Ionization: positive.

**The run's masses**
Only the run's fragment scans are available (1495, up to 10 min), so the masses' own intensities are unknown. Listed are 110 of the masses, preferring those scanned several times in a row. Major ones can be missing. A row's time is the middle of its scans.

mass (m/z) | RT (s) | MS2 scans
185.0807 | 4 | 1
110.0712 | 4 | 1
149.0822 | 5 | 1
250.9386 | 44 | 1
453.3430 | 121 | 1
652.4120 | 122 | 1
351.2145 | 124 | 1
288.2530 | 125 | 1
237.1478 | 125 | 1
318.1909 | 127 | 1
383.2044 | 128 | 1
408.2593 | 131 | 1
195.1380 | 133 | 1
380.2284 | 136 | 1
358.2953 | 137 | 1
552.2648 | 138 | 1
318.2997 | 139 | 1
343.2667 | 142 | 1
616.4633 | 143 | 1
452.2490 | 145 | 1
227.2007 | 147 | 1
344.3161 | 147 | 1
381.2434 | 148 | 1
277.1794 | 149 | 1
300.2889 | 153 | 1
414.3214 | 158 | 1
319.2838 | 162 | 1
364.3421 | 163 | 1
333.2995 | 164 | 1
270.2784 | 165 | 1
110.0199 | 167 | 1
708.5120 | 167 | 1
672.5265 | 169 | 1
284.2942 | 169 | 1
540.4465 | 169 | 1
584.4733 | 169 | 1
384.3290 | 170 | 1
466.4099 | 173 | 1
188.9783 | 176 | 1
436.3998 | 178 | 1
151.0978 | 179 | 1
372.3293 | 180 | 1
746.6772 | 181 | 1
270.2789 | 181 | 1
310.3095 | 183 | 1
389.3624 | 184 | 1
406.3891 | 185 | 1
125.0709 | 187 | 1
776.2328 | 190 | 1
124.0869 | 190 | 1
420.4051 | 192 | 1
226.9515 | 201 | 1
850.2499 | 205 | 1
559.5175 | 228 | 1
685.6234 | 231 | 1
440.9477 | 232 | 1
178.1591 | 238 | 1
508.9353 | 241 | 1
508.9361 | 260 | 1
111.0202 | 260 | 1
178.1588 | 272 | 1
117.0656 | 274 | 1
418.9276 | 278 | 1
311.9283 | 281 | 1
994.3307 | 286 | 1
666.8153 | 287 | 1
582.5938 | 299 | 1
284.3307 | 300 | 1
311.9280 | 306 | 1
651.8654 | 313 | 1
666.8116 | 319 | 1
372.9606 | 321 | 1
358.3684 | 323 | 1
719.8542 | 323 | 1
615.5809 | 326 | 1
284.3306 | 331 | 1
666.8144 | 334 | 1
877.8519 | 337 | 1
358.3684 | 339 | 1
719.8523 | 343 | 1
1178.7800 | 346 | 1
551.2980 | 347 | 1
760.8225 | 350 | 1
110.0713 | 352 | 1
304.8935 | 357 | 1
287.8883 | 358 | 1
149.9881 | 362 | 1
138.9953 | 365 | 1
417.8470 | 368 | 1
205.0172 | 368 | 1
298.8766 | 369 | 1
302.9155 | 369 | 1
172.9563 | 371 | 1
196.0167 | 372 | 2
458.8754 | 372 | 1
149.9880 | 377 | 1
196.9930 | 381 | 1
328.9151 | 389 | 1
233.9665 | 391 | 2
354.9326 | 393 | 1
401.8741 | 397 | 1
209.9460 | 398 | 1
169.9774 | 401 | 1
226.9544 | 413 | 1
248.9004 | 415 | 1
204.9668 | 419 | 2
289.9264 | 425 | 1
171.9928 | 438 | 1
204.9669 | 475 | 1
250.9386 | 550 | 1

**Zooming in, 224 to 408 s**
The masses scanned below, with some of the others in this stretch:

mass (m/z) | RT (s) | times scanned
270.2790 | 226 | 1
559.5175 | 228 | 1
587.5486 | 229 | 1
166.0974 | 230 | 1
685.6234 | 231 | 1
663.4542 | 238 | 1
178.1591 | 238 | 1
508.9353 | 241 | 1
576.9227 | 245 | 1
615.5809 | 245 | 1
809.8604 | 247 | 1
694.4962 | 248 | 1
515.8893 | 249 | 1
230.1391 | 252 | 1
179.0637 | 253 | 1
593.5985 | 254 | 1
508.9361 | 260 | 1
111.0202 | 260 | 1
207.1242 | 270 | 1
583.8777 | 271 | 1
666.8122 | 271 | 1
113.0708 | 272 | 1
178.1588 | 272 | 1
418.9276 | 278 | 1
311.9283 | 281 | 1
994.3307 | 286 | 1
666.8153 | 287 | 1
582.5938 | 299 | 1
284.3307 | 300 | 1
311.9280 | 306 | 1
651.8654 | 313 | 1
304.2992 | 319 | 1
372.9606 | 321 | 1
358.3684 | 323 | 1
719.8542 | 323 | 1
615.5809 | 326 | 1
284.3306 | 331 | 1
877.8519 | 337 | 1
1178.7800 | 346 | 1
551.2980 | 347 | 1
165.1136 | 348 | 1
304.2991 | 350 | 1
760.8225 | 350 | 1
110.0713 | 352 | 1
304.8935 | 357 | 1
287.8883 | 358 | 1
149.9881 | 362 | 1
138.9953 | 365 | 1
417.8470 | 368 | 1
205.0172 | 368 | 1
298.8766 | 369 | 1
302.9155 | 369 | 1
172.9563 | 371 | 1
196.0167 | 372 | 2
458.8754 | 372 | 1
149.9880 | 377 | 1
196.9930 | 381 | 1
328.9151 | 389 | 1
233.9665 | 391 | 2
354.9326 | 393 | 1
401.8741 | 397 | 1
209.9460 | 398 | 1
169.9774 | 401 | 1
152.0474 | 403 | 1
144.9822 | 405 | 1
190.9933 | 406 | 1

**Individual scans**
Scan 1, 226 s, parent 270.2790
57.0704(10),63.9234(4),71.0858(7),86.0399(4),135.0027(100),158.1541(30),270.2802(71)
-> C17H36NO+; most likely C17H35NO as [M+H]+. No structure assigned.

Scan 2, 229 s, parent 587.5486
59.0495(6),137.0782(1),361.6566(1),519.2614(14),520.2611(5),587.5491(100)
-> Ion formula probably C36H72N2NaO2+. This ion alone may not settle the call.

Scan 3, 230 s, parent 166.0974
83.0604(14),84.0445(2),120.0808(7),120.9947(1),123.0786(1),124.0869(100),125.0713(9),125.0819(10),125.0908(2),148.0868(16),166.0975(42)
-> C8H12N3O+; most likely C8H11N3O as [M+H]+. No structure assigned. Confidence 0.88.
Ranked candidates for C8H11N3O [M+H]+:
- N-(2,5-dimethylpyrimidin-4-yl)acetamide, CC(=O)Nc1nc(C)ncc1C (in silico) (9%)
- CC(=O)Nc1cnc(C)nc1C (in silico) (4%)
- CC(=O)Nc1nc(C)cnc1C (in silico) (4%)
- not listed (83%)
Peaks:
- 83.0604 C4H7N2+ (loss of C4H5NO)
- 124.0869 C6H10N3+ (loss of C2H2O)
- 125.0713 C6H9N2O+ (loss of C2H3N)
- 148.0868 C8H10N3+ (loss of H2O)
- 166.0975 precursor

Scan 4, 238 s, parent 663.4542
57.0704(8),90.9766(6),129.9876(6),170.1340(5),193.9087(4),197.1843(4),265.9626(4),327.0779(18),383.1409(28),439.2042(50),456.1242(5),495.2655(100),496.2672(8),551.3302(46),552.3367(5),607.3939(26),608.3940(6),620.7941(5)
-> Tentative: Tris(2,4-di-tert-butylphenyl)phosphate (C42H63O4P, [M+H]+), c1c(C(C)(C)C)ccc(OP(=O)(Oc2ccc(C(C)(C)C)cc2C(C)(C)C)Oc2ccc(C(C)(C)C)cc2C(C)(C)C)c1C(C)(C)C, or a close isomer. Belongs to Organic phosphoric acids and derivatives.
Peaks:
- 327.0779 C18H16O4P+
- 383.1409 C22H24O4P+
- 439.2042 C26H32O4P+
- 495.2655 C30H40O4P+
- 551.3302 C34H48O4P+
- 607.3939 C38H56O4P+ (loss of C4H8)

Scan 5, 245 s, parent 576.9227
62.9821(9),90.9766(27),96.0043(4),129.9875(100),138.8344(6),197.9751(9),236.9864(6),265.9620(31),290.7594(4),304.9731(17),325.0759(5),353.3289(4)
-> Reads as inorganic or metal-containing ion. Confidence 0.80.

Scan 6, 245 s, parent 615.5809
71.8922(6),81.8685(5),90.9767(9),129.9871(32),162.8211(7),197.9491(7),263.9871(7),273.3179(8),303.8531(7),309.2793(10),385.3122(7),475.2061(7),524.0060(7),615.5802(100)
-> Ion formula probably C38H76N2NaO2+. This ion alone may not settle the call.

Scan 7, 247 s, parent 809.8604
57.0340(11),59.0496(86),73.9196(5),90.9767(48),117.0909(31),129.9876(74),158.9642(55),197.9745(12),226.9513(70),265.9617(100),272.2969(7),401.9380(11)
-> By mass alone: 59.0496 C3H7O+, 57.0340 C3H5O+.

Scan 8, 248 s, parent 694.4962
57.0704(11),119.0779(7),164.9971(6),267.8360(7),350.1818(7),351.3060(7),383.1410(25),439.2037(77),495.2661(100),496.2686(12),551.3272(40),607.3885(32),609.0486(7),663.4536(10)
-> By mass alone: 57.0704 C4H9+. Ranked ion formulas (unconfirmed): C36H74NO7P2+ 0.09.

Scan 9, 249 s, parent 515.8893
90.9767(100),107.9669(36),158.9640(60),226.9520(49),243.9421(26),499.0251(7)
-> Reads as inorganic or metal-containing ion. Confidence 0.80.

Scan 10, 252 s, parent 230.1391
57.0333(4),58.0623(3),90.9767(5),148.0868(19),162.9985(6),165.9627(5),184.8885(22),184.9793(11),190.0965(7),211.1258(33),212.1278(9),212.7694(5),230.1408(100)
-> Ion formula probably C12H16N5+. This spectrum alone may not be enough to confirm it.

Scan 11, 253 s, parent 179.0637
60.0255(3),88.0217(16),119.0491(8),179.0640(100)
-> Ion formula probably C9H11N2S+. Confidence 0.54.
Peaks:
- 88.0217 C3H6NS+ (loss of C6H5N)
- 179.0640 precursor

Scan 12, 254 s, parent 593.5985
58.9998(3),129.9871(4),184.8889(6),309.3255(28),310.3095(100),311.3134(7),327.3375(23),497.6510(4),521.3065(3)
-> [M+H]+ of C38H76N2O2; a weak lead is CCCCCCCCCCCCCCCCCC(=O)NCCNC(=O)CCCCCCCCCCCCCCCCC or something close to it. Confidence 0.54. Likely class: Fatty Acyls.
Peaks:
- 309.3255 C20H41N2+
- 310.3095 C20H40NO+
- 327.3375 C20H43N2O+

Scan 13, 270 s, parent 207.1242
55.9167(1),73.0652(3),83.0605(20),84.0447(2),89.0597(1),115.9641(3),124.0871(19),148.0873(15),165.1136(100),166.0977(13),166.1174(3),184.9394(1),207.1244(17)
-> C10H15N4O+; most likely C10H14N4O as [M+H]+. No structure assigned. Confidence 0.81.
Peaks:
- 83.0605 C4H7N2+
- 124.0871 C6H10N3+ (loss of C4H5NO)
- 148.0873 C8H10N3+ (loss of C2H5NO)
- 165.1136 C8H13N4+ (loss of C2H2O)
- 166.0977 C8H12N3O+ (loss of C2H3N)
- 207.1244 precursor

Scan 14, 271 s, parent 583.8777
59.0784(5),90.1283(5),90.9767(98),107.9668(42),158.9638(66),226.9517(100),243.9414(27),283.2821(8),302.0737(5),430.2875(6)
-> Reads as inorganic or metal-containing ion. Confidence 0.80.

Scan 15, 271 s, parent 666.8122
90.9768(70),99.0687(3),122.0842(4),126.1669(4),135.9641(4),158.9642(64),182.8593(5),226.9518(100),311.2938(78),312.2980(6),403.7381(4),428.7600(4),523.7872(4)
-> Reads as inorganic or metal-containing ion. Confidence 0.80.

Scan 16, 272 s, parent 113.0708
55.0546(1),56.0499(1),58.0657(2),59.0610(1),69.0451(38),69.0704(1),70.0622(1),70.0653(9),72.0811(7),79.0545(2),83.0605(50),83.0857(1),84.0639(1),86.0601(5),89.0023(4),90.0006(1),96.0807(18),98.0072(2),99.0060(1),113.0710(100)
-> Ion formula C5H9N2O+; adduct and structure open. Confidence 1.00.
Ranked candidates for C5H8N2O [M+H]+:
- OCCn1ccnc1 (12%)
- not listed (88%)
Peaks:
- 69.0451 C3H5N2+ (loss of C2H4O)
- 70.0653 C4H8N+ (loss of HNCO)
- 83.0605 C4H7N2+ (loss of CH2O)
- 86.0601 C4H8NO+ (loss of HCN)
- 113.0710 precursor

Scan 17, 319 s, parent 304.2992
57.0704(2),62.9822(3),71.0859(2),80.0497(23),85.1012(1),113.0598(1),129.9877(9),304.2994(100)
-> Cetylpyridinium, CCCCCCCCCCCCCCCC[n+]1ccccc1 or a close isomer (C21H38N, [M]+). Confidence 0.92. Likely class: Pyridines and derivatives.
Peaks:
- 57.0704 C4H9+
- 71.0859 C5H11+
- 80.0497 C5H6N+
- 304.2994 precursor

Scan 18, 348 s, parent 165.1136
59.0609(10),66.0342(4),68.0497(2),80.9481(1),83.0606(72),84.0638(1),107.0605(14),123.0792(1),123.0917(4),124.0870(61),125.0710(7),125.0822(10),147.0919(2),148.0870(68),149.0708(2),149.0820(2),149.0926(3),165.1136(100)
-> Ion formula C8H13N4+; adduct and structure open. Confidence 1.00.
Peaks:
- 59.0609 C2H7N2+
- 66.0342 C4H4N+ (loss of C4H9N3)
- 83.0606 C4H7N2+ (loss of C4H6N2)
- 107.0605 C6H7N2+ (loss of C2H6N2)
- 123.0917 C7H11N2+ (loss of CH2N2)
- 124.0870 C6H10N3+ (loss of C2H3N)
- 125.0822 C5H9N4+ (loss of C3H4)
- 148.0870 C8H10N3+ (loss of NH3)
- 165.1136 precursor

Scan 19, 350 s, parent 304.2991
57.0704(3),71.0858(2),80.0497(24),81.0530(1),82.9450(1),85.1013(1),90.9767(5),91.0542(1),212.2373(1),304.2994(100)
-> Cetylpyridinium, CCCCCCCCCCCCCCCC[n+]1ccccc1 or a close isomer (C21H38N, [M]+). Confidence 0.93.
Peaks:
- 57.0704 C4H9+
- 71.0858 C5H11+
- 80.0497 C5H6N+
- 91.0542 C7H7+
- 304.2994 precursor

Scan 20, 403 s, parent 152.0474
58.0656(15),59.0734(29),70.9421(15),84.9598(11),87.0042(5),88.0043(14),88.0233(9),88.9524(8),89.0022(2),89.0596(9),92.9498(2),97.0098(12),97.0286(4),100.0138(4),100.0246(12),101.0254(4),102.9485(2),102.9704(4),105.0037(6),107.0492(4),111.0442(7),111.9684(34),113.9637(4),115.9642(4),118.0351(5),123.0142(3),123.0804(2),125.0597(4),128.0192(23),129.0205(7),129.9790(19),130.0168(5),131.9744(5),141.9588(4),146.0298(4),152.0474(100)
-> By mass alone: 89.0596 C4H9O2+, 58.0656 C3H8N+. Often a marker: 89.0596 (polyethylene glycol unit); isomers are possible.

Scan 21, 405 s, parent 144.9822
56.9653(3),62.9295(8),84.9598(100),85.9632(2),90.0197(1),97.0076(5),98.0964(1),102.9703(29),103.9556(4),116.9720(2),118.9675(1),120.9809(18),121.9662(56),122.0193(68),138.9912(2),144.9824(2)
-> Reads as inorganic or metal-containing ion. Confidence 0.80.

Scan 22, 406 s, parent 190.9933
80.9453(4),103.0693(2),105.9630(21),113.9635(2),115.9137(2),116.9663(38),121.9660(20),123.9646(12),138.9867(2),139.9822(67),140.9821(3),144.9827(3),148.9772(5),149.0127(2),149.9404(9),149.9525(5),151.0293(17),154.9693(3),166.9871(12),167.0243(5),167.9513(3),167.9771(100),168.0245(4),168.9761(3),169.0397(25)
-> Reads as inorganic or metal-containing ion. Confidence 0.80.

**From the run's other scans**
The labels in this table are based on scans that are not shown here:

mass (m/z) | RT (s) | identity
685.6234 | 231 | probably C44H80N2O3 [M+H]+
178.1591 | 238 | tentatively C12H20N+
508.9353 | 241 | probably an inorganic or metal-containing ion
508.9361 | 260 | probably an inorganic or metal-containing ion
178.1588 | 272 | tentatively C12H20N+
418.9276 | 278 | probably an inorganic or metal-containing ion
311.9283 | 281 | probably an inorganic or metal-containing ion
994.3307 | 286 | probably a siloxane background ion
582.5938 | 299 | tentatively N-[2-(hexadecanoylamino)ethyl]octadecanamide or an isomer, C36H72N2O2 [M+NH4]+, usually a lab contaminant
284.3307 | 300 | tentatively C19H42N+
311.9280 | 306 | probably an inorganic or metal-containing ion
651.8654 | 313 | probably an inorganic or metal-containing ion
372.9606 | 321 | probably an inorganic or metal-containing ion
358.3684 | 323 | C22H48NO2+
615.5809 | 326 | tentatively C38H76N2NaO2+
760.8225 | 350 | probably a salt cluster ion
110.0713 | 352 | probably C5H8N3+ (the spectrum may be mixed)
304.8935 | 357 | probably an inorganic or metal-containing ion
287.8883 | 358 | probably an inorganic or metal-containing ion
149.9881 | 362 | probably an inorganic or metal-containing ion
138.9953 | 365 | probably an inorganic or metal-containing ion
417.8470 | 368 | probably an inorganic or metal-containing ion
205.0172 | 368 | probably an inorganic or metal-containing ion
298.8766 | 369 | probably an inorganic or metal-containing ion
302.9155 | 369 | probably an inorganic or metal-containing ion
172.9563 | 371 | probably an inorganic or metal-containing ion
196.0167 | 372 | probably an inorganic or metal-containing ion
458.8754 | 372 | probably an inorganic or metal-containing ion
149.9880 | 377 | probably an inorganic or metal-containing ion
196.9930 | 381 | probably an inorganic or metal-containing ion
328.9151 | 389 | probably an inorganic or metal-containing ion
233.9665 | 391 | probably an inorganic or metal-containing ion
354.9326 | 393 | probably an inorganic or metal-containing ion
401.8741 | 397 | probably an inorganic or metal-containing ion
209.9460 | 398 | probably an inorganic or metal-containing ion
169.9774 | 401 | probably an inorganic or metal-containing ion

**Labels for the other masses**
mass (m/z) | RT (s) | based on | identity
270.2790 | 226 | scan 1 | probably C17H35NO [M+H]+
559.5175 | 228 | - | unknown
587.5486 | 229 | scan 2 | tentatively C36H72N2NaO2+
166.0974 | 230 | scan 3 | probably C8H11N3O [M+H]+
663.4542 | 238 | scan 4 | tentatively Tris(2,4-di-tert-butylphenyl)phosphate or an isomer, C42H63O4P [M+H]+, usually a lab contaminant
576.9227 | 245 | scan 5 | probably an inorganic or metal-containing ion
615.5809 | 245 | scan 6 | tentatively C38H76N2NaO2+
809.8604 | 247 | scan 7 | unknown
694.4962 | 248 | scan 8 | unknown
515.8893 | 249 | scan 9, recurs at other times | probably an inorganic or metal-containing ion (perhaps background, or a peak's tail)
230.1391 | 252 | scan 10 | tentatively C12H16N5+
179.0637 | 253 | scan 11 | tentatively C9H11N2S+
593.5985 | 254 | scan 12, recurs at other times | tentatively CCCCCCCCCCCCCCCCCC(=O)NCCNC(=O)CCCCCCCCCCCCCCCCC or an isomer, C38H76N2O2 [M+H]+, usually a lab contaminant (perhaps background, or a peak's tail)
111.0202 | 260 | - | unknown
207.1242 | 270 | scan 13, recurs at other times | probably C10H14N4O [M+H]+ (perhaps background, or a peak's tail)
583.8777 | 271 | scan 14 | probably an inorganic or metal-containing ion
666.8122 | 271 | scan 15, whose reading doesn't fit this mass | unknown
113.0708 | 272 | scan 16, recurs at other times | C5H9N2O+ (perhaps background, or a peak's tail)
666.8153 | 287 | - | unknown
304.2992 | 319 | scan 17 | Cetylpyridinium or an isomer, C21H38N [M]+, usually a lab contaminant
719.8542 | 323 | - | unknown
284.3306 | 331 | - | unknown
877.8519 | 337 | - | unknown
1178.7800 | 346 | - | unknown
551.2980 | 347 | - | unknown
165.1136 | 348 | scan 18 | C8H13N4+
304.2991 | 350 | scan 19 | Cetylpyridinium or an isomer, C21H38N [M]+, usually a lab contaminant
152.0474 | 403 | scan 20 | unknown
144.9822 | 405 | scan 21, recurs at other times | probably an inorganic or metal-containing ion (perhaps background, or a peak's tail)
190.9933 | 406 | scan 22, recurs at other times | probably an inorganic or metal-containing ion (perhaps background, or a peak's tail)